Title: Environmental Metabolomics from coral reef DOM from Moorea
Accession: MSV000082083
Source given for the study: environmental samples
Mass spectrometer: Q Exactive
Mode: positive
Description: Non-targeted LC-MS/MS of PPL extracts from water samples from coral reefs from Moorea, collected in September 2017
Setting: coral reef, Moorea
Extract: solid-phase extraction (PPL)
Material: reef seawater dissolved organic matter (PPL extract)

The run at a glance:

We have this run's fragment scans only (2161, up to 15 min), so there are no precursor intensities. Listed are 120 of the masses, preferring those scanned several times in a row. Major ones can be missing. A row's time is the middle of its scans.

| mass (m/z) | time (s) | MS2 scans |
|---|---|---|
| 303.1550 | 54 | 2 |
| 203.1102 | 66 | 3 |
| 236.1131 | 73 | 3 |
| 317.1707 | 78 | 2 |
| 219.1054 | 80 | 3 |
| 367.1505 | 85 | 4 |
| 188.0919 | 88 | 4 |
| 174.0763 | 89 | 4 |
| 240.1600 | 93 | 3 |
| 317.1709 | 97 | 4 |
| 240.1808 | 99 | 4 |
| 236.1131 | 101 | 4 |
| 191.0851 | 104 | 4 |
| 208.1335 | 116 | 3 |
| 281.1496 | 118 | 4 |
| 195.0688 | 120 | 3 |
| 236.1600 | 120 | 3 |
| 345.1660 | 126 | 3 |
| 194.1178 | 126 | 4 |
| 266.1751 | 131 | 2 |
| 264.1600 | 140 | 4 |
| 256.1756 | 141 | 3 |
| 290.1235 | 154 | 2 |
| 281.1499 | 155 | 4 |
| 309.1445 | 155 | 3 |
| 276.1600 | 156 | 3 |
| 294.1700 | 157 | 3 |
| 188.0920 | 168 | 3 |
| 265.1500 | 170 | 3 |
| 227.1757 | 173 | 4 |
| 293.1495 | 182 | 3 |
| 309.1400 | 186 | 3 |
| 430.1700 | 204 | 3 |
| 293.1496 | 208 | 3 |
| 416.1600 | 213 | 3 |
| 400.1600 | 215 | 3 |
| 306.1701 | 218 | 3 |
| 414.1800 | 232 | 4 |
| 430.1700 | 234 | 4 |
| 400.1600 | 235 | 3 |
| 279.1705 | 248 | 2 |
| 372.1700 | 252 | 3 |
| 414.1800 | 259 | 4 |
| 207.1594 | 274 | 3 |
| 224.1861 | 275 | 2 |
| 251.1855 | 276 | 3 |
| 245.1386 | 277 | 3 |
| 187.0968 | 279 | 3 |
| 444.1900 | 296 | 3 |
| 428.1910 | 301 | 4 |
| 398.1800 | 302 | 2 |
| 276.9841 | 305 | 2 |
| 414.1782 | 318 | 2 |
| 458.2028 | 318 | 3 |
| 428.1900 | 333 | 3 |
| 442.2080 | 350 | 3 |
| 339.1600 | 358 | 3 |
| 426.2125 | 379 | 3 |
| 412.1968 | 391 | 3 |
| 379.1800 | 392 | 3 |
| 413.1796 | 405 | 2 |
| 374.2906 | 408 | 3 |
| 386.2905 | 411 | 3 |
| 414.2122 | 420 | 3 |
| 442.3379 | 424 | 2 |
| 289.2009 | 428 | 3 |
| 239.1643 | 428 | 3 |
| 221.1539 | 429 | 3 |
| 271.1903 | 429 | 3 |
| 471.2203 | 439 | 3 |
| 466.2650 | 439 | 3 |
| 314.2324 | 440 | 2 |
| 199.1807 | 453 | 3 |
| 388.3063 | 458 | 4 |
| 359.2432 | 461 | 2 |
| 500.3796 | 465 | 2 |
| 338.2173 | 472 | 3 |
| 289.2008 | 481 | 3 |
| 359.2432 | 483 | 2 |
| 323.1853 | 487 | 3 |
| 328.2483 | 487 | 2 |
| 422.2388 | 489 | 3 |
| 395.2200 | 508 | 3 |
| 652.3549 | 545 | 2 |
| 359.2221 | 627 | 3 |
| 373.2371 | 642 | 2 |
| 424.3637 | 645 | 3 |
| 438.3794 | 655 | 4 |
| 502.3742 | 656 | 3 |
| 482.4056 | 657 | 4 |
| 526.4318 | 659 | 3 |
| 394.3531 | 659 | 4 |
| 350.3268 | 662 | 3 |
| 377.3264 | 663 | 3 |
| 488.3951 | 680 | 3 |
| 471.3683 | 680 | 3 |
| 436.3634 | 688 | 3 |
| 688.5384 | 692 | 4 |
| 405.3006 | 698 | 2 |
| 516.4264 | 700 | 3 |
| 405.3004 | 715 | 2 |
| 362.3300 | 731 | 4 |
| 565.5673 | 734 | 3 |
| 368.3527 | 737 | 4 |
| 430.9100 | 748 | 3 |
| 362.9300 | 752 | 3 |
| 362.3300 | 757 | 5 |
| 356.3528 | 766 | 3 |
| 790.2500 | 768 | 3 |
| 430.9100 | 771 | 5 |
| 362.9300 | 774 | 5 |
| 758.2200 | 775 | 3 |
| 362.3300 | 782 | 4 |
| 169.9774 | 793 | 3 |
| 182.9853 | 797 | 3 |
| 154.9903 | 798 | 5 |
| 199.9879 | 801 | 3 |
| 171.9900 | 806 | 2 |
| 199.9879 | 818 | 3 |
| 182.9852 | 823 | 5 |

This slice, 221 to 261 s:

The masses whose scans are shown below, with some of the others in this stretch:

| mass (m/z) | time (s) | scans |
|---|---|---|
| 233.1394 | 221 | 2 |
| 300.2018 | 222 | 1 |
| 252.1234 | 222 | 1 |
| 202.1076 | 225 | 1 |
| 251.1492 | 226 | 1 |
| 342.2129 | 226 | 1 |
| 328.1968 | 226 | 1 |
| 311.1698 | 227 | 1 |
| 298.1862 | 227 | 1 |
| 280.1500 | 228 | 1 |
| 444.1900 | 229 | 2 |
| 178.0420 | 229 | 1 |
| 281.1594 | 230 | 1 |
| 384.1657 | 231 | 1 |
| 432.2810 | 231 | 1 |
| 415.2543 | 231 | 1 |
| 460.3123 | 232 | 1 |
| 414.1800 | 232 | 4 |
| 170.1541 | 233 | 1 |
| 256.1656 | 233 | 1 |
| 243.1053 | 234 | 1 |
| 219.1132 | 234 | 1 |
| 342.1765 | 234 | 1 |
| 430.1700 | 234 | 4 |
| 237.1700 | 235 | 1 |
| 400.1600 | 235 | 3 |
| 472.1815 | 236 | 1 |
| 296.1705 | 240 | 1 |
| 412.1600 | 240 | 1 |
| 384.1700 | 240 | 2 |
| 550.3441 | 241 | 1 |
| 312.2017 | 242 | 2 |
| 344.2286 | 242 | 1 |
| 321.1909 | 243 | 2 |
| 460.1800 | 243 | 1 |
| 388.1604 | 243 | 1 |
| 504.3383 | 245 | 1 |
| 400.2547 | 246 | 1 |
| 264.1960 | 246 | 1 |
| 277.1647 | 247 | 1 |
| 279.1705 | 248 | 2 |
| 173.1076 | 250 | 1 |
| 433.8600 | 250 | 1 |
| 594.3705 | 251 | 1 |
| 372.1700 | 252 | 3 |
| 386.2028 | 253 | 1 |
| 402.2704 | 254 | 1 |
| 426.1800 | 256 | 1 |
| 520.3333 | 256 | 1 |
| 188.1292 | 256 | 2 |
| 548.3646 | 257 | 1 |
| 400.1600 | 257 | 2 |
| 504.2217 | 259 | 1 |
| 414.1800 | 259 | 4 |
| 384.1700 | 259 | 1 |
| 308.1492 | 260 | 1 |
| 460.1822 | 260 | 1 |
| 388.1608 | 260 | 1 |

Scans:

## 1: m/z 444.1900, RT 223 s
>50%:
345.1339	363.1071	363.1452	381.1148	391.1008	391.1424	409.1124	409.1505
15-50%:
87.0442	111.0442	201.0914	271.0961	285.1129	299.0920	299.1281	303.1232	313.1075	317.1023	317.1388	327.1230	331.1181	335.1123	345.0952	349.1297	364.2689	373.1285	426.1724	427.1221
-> By mass alone: 111.0442 C6H7O2+, 87.0442 C4H7O2+.

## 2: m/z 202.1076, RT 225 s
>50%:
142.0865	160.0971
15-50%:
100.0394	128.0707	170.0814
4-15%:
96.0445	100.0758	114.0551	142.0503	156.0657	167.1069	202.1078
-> The ion is C9H16NO4+. Confidence 1.00.
Peak assignments:
m/z 202.1078 precursor
m/z 170.0814 C8H12NO3+
m/z 160.0971 C7H14NO3+
m/z 156.0657 C7H10NO3+
m/z 142.0865 C7H12NO2+
m/z 142.0503 C6H8NO3+
m/z 128.0707 C6H10NO2+
m/z 114.0551 C5H8NO2+
m/z 100.0758 C5H10NO+
m/z 100.0394 C4H6NO2+
m/z 96.0445 C5H6NO+

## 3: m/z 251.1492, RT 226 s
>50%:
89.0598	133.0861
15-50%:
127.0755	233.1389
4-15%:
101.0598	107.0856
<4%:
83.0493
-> Likely formula C11H22O6 ([M+H]+, ion C11H23O6+). Confidence 0.98.
Peak assignments:
m/z 233.1389 C11H21O5+
m/z 133.0861 C6H13O3+
m/z 127.0755 C7H11O2+
m/z 107.0856 C8H11+
m/z 101.0598 C5H9O2+
m/z 89.0598 C4H9O2+

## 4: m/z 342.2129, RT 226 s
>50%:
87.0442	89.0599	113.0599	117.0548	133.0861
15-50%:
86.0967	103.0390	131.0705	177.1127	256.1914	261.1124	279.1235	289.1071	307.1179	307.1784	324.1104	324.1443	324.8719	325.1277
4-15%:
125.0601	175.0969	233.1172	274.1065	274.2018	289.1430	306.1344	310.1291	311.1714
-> Mass differences fit CH5N to 311.1714. By mass alone: 133.0861 C6H13O3+, 131.0705 C6H11O3+, 125.0601 C7H9O2+, 117.0548 C5H9O3+, 113.0599 C6H9O2+, 103.0390 C4H7O3+, 89.0599 C4H9O2+, 87.0442 C4H7O2+, 86.0967 C5H12N+. Commonly read as 133.0861 (polyethylene glycol unit), 89.0599 (polyethylene glycol unit), 86.0967 (leucine or isoleucine immonium), though other structures fit. Formula candidates: C14H32NO8+ 0.31.

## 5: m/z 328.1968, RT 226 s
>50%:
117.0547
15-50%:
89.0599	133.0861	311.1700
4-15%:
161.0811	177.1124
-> [M+NH4]+ of C13H26O8, probably COC(=O)COCCOCCOCCOCCOCCO. Confidence 0.73.
Peak assignments:
m/z 311.1700 C13H27O8+
m/z 177.1124 C8H17O4+ from *CCOCCOCCOCCO
m/z 161.0811 C7H13O4+
m/z 133.0861 C6H13O3+ from *CCOCCOCCO
m/z 117.0547 C5H9O3+
m/z 89.0599 C4H9O2+ from *CCOCCO
Possible structures for C13H26O8 [M+NH4]+ (probability):
COC(=O)COCCOCCOCCOCCOCCO, p=0.73
something else, p=0.27

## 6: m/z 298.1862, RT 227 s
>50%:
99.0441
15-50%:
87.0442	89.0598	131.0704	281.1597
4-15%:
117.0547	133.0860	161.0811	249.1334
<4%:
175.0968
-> Likely formula C12H24O7 ([M+NH4]+, ion C12H28NO7+). Confidence 0.99.
Peak assignments:
m/z 281.1597 C12H25O7+
m/z 249.1334 C11H21O6+
m/z 161.0811 C7H13O4+
m/z 133.0860 C6H13O3+
m/z 131.0704 C6H11O3+
m/z 117.0547 C5H9O3+
m/z 99.0441 C5H7O2+
m/z 89.0598 C4H9O2+
m/z 87.0442 C4H7O2+

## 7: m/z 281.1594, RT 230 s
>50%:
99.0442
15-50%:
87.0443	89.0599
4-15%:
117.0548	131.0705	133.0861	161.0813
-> Appears at about the same time as scan 6, and together they fit one molecule, C12H24O7, as [M+NH4]+ there and [M+H]+ here. So this ion is probably C12H25O7+.
Peak assignments:
m/z 161.0813 C7H13O4+
m/z 133.0861 C6H13O3+
m/z 131.0705 C6H11O3+
m/z 117.0548 C5H9O3+
m/z 99.0442 C5H7O2+
m/z 89.0599 C4H9O2+
m/z 87.0443 C4H7O2+

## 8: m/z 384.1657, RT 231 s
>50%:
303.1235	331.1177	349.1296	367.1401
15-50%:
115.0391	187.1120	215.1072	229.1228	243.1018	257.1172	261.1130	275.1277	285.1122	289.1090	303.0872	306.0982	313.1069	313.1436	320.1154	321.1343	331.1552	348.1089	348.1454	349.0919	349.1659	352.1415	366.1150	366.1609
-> Likely formula C18H22O8 ([M+NH4]+, ion C18H26NO8+). Confidence 0.94.
Peak assignments:
m/z 367.1401 C18H23O8+
m/z 348.1454 C18H22NO6+
m/z 331.1177 C18H19O6+
m/z 321.1343 C17H21O6+
m/z 313.1069 C18H17O5+
m/z 306.0982 C15H16NO6+
m/z 303.1235 C17H19O5+
m/z 303.0872 C16H15O6+
m/z 285.1122 C17H17O4+
m/z 275.1277 C16H19O4+
m/z 261.1130 C15H17O4+
m/z 257.1172 C16H17O3+
m/z 243.1018 C15H15O3+
m/z 229.1228 C15H17O2+
m/z 215.1072 C14H15O2+
m/z 187.1120 C13H15O+
m/z 115.0391 C5H7O3+

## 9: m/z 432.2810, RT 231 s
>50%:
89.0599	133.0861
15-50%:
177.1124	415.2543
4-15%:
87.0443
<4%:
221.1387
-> [M+NH4]+ of C18H38O10, probably Nonaethylene glycol, OCCOCCOCCOCCOCCOCCOCCOCCOCCO. Confidence 0.88.
Peak assignments:
m/z 415.2543 C18H39O10+
m/z 177.1124 C8H17O4+ from *CCOCCOCCOCCO
m/z 133.0861 C6H13O3+ from *CCOCCOCCO
m/z 89.0599 C4H9O2+ from *CCOCCO
m/z 87.0443 C4H7O2+
Possible structures for C18H38O10 [M+NH4]+ (probability):
Nonaethylene glycol, OCCOCCOCCOCCOCCOCCOCCOCCOCCO, p=0.88
something else, p=0.12

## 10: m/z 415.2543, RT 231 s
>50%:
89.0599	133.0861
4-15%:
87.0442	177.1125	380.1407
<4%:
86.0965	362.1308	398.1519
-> Appears at about the same time as scan 9, and together they fit one molecule, C18H38O10, as [M+NH4]+ there and [M+H]+ here. [M+H]+ of C18H38O10, probably Nonaethylene glycol, OCCOCCOCCOCCOCCOCCOCCOCCOCCO. Confidence 0.89. Class: Organooxygen compounds.
Peak assignments:
m/z 177.1125 C8H17O4+ from *CCOCCOCCOCCO
m/z 133.0861 C6H13O3+ from *CCOCCOCCO
m/z 89.0599 C4H9O2+ from *CCOCCO
m/z 87.0442 C4H7O2+
Possible structures for C18H38O10 [M+H]+ (probability):
Nonaethylene glycol, OCCOCCOCCOCCOCCOCCOCCOCCOCCO, p=0.89
something else, p=0.11

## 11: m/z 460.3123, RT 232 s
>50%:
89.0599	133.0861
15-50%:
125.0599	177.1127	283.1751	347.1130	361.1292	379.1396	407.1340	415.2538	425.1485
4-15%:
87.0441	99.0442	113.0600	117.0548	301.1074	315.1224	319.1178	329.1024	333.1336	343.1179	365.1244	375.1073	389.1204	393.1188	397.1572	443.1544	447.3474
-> Likely formula C20H42O10 ([M+NH4]+, ion C20H46NO10+). Confidence 0.91. Class: Organooxygen compounds.
Peak assignments:
m/z 415.2538 C18H39O10+
m/z 283.1751 C12H27O7+
m/z 177.1127 C8H17O4+
m/z 133.0861 C6H13O3+
m/z 125.0599 C7H9O2+
m/z 117.0548 C5H9O3+
m/z 113.0600 C6H9O2+
m/z 99.0442 C5H7O2+
m/z 89.0599 C4H9O2+
m/z 87.0441 C4H7O2+

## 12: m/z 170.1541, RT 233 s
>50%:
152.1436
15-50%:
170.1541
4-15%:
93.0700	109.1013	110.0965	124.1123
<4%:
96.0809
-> Likely formula C10H19NO ([M+H]+, ion C10H20NO+). Confidence 0.90.
Peak assignments:
m/z 170.1541 precursor
m/z 152.1436 C10H18N+
m/z 124.1123 C8H14N+
m/z 110.0965 C7H12N+
m/z 109.1013 C8H13+
m/z 93.0700 C7H9+

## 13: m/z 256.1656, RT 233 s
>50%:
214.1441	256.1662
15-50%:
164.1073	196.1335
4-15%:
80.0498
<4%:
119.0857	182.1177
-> Likely formula C12H21N3O3 ([M+H]+, ion C12H22N3O3+). Confidence 0.88.
Peak assignments:
m/z 256.1662 precursor
m/z 214.1441 C11H20NO3+
m/z 196.1335 C11H18NO2+
m/z 164.1073 C10H14NO+
m/z 119.0857 C9H11+
m/z 80.0498 C5H6N+

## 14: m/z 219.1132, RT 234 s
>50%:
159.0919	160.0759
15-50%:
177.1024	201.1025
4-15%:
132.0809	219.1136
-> Likely formula C12H14N2O2 ([M+H]+, ion C12H15N2O2+). Confidence 1.00. Class: Indoles and derivatives.
Peak assignments:
m/z 219.1136 precursor
m/z 201.1025 C12H13N2O+
m/z 177.1024 C10H13N2O+
m/z 160.0759 C10H10NO+
m/z 159.0919 C10H11N2+
m/z 132.0809 C9H10N+
Possible structures for C12H14N2O2 [M+H]+ (probability):
N-Acetylserotonin, CC(=O)NCCc1c[nH]c2ccc(O)cc12, p=0.11
3a-acetoxyl-1,2,3,3a,8,8a-hexahydropyrrolo-[2,3-b]indol, CC(=O)OC12CCNC1Nc1ccccc12, p=0.03
something else, p=0.86

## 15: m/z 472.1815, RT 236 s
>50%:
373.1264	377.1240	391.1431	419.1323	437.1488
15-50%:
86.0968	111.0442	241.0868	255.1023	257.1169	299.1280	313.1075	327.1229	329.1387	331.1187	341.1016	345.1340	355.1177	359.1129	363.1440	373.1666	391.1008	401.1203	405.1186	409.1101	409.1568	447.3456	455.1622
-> The ion is C21H30NO11+. Confidence 1.00.
Peak assignments:
m/z 405.1186 C20H21O9+
m/z 377.1240 C19H21O8+
m/z 363.1440 C19H23O7+
m/z 359.1129 C19H19O7+
m/z 355.1177 C20H19O6+
m/z 345.1340 C19H21O6+
m/z 341.1016 C19H17O6+
m/z 331.1187 C18H19O6+
m/z 329.1387 C19H21O5+
m/z 327.1229 C19H19O5+
m/z 313.1075 C18H17O5+
m/z 299.1280 C18H19O4+
m/z 257.1169 C16H17O3+
m/z 255.1023 C16H15O3+
m/z 241.0868 C15H13O3+
m/z 111.0442 C6H7O2+

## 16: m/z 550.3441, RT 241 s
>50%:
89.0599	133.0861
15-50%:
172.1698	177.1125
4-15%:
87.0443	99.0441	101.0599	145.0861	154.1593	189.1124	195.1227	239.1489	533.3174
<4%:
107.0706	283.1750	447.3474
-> [M+NH4]+ of C23H48O13; a weak lead is OCCOCCOCCOCC(COCCOCCO)(COCCOCCO)COCCOCCO or something close to it. Confidence 0.51.
Peak assignments:
m/z 533.3174 C23H49O13+
m/z 239.1489 C10H23O6+
m/z 195.1227 C8H19O5+
m/z 189.1124 C9H17O4+
m/z 177.1125 C8H17O4+
m/z 172.1698 C10H22NO+
m/z 154.1593 C10H20N+
m/z 145.0861 C7H13O3+
m/z 133.0861 C6H13O3+
m/z 101.0599 C5H9O2+
m/z 99.0441 C5H7O2+
m/z 89.0599 C4H9O2+
m/z 87.0443 C4H7O2+

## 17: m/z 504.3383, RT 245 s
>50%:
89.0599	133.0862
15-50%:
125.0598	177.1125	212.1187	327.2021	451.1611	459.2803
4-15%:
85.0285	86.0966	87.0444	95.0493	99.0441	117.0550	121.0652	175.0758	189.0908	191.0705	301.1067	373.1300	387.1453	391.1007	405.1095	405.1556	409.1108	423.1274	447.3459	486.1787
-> Likely formula C22H46O11 ([M+NH4]+, ion C22H50NO11+). Confidence 0.88.
Peak assignments:
m/z 459.2803 C20H43O11+
m/z 327.2021 C14H31O8+
m/z 191.0705 C11H11O3+
m/z 189.0908 C12H13O2+
m/z 177.1125 C8H17O4+
m/z 175.0758 C11H11O2+
m/z 133.0862 C6H13O3+
m/z 125.0598 C7H9O2+
m/z 121.0652 C8H9O+
m/z 117.0550 C5H9O3+
m/z 99.0441 C5H7O2+
m/z 95.0493 C6H7O+
m/z 89.0599 C4H9O2+
m/z 87.0444 C4H7O2+
m/z 85.0285 C4H5O2+

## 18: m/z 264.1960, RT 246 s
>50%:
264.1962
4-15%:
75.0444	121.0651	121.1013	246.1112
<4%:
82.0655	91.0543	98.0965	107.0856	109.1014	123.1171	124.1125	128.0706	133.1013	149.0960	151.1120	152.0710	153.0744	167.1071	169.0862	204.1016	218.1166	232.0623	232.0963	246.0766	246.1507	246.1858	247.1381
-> Likely formula C16H25NO2 ([M+H]+, ion C16H26NO2+). Confidence 0.75.
Peak assignments:
m/z 264.1962 precursor
m/z 246.1858 C16H24NO+
m/z 167.1071 C10H15O2+
m/z 152.0710 C8H10NO2+
m/z 151.1120 C10H15O+
m/z 149.0960 C10H13O+
m/z 133.1013 C10H13+
m/z 128.0706 C6H10NO2+
m/z 124.1125 C8H14N+
m/z 123.1171 C9H15+
m/z 121.1013 C9H13+
m/z 121.0651 C8H9O+
m/z 109.1014 C8H13+
m/z 107.0856 C8H11+
m/z 98.0965 C6H12N+
m/z 91.0543 C7H7+
m/z 82.0655 C5H8N+
m/z 75.0444 C3H7O2+

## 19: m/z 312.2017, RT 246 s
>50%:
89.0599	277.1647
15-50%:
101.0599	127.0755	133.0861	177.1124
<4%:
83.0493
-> Likely formula C13H26O7 ([M+NH4]+, ion C13H30NO7+). Confidence 0.78.
Peak assignments:
m/z 277.1647 C13H25O6+
m/z 177.1124 C8H17O4+
m/z 133.0861 C6H13O3+
m/z 127.0755 C7H11O2+
m/z 101.0599 C5H9O2+
m/z 89.0599 C4H9O2+

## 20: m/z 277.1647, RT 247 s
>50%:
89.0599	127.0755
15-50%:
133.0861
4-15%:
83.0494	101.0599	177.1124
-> Tentative composition C13H25O6+. Confidence 0.80.
Peak assignments:
m/z 177.1124 C8H17O4+
m/z 133.0861 C6H13O3+
m/z 127.0755 C7H11O2+
m/z 101.0599 C5H9O2+
m/z 89.0599 C4H9O2+
m/z 83.0494 C5H7O+

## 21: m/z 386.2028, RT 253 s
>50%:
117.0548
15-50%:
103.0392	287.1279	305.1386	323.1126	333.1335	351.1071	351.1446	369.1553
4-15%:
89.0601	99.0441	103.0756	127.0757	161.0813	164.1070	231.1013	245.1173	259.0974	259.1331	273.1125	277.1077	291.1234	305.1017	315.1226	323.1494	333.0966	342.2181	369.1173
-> [M+NH4]+ of C15H28O10; a weak lead is COC(=O)COCCOCCOCCOCCOCCOCC(=O)O or something close to it. Much of the strong signal is not assigned to this ion.

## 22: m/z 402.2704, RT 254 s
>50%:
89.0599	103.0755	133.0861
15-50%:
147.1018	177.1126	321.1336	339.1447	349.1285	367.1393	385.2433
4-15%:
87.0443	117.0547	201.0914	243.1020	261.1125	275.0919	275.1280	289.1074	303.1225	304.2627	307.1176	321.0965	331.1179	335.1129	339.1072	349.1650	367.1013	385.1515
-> [M+NH4]+ of C17H36O9; a weak lead is COCCOCCOCCOCCOCCOCCOCCOCCO or something close to it. Confidence 0.52.
Peak assignments:
m/z 385.2433 C17H37O9+
m/z 201.0914 C13H13O2+
m/z 177.1126 C8H17O4+
m/z 147.1018 C7H15O3+
m/z 133.0861 C6H13O3+
m/z 117.0547 C5H9O3+
m/z 103.0755 C5H11O2+
m/z 89.0599 C4H9O2+
m/z 87.0443 C4H7O2+
Possible structures for C17H36O9 [M+NH4]+ (probability):
COCCOCCOCCOCCOCCOCCOCCOCCO, p=0.35
something else, p=0.65

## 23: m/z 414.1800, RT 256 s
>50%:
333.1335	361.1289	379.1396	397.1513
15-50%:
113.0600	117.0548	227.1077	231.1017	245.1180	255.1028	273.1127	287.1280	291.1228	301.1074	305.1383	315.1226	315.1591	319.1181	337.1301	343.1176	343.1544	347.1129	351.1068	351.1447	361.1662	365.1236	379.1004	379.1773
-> Reads as metal adduct ion. Confidence 0.74.

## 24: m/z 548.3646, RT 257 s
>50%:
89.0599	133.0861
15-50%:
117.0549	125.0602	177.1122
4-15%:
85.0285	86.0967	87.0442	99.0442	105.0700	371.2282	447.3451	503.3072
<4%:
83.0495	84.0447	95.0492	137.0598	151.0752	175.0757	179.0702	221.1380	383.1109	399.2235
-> Likely formula C24H50O12 ([M+NH4]+, ion C24H54NO12+). Confidence 0.89. Class: Organooxygen compounds.
Peak assignments:
m/z 503.3072 C22H47O12+
m/z 371.2282 C16H35O9+
m/z 177.1122 C8H17O4+
m/z 133.0861 C6H13O3+
m/z 125.0602 C7H9O2+
m/z 117.0549 C5H9O3+
m/z 105.0700 C8H9+
m/z 99.0442 C5H7O2+
m/z 89.0599 C4H9O2+
m/z 87.0442 C4H7O2+
m/z 85.0285 C4H5O2+

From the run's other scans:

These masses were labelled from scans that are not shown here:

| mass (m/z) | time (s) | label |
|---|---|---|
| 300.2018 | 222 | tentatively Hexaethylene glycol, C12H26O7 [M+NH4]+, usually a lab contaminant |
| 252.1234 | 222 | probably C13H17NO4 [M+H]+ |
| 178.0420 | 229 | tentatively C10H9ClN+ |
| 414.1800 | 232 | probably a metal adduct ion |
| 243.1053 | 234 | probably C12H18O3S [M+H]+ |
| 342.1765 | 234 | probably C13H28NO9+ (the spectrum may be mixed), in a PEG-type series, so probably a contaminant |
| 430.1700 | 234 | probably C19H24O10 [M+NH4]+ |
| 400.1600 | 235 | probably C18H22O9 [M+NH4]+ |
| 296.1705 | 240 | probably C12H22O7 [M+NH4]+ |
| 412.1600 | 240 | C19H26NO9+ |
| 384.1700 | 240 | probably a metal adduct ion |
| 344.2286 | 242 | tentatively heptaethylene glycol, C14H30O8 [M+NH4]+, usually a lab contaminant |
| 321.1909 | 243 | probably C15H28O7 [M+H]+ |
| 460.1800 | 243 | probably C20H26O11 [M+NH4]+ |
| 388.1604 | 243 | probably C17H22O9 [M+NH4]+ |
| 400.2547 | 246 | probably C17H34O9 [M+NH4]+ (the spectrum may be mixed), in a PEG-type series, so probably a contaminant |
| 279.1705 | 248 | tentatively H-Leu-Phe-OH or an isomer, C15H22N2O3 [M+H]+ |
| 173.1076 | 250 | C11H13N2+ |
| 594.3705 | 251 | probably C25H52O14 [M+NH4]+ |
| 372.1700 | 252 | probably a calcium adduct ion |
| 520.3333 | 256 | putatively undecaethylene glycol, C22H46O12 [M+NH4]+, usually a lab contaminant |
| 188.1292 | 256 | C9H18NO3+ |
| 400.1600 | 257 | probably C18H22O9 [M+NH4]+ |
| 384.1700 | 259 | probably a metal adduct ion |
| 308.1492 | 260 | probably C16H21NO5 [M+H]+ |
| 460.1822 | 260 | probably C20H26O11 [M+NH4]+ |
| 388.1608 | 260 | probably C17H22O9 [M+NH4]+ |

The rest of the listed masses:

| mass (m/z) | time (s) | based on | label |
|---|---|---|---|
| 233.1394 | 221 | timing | probably [M+H-H2O]+ of the molecule that gives 251.1492 (C11H22O6) |
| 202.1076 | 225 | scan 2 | C9H16NO4+ |
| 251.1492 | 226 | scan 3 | probably C11H22O6 [M+H]+ |
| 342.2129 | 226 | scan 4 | unassigned |
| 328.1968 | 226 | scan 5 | likely COC(=O)COCCOCCOCCOCCOCCO, C13H26O8 [M+NH4]+, usually a lab contaminant |
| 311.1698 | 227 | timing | probably [M+H]+ of the molecule that gives 328.1968 (likely COC(=O)COCCOCCOCCOCCOCCO), usually a lab contaminant |
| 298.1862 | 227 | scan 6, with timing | probably [M+NH4]+ of the molecule that gives 281.1594 (C12H24O7) |
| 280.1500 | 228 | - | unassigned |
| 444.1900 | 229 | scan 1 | unassigned |
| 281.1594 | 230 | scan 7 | probably C12H24O7 [M+H]+ |
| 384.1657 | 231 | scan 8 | probably C18H22O8 [M+NH4]+ |
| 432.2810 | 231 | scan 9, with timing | probably [M+NH4]+ of the molecule that gives 415.2543 (likely Nonaethylene glycol), usually a lab contaminant |
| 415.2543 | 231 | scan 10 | likely Nonaethylene glycol, C18H38O10 [M+H]+, usually a lab contaminant |
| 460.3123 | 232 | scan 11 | probably C20H42O10 [M+NH4]+, in a PEG-type series, so probably a contaminant |
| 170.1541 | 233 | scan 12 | probably C10H19NO [M+H]+ |
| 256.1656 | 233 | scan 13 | probably C12H21N3O3 [M+H]+ |
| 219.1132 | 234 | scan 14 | probably C12H14N2O2 [M+H]+ |
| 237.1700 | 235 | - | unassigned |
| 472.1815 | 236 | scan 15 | C21H30NO11+ |
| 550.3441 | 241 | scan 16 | tentatively OCCOCCOCCOCC(COCCOCCO)(COCCOCCO)COCCOCCO or an isomer, C23H48O13 [M+NH4]+, usually a lab contaminant |
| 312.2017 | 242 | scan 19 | probably C13H26O7 [M+NH4]+, in a PEG-type series, so probably a contaminant |
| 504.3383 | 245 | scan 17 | probably C22H46O11 [M+NH4]+, in a PEG-type series, so probably a contaminant |
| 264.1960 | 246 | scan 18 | probably C16H25NO2 [M+H]+ |
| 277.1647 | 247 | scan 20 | tentatively C13H25O6+ |
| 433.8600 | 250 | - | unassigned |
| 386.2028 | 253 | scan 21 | tentatively COC(=O)COCCOCCOCCOCCOCCOCC(=O)O or an isomer, C15H28O10 [M+NH4]+ (the spectrum may be mixed), usually a lab contaminant |
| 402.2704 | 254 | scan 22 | tentatively COCCOCCOCCOCCOCCOCCOCCOCCO or an isomer, C17H36O9 [M+NH4]+, usually a lab contaminant |
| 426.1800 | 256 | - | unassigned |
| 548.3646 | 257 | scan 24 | probably C24H50O12 [M+NH4]+, in a PEG-type series, so probably a contaminant |
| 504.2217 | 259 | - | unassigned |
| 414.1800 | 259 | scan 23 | probably a metal adduct ion |

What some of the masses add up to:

- At 226 s, 2 masses probably come from one molecule, C11H22O6: 251.1492 [M+H]+ and 233.1394 [M+H-H2O]+.
- At 226 s, 2 masses probably come from one molecule, likely COC(=O)COCCOCCOCCOCCOCCO (C13H26O8), usually a lab contaminant: 328.1968 [M+NH4]+ and 311.1698 [M+H]+.
- At 230 s, 2 masses probably come from one molecule, C12H24O7: 281.1594 [M+H]+ and 298.1862 [M+NH4]+.
- At 231 s, 2 masses probably come from one molecule, likely Nonaethylene glycol (C18H38O10), usually a lab contaminant: 415.2543 [M+H]+ and 432.2810 [M+NH4]+.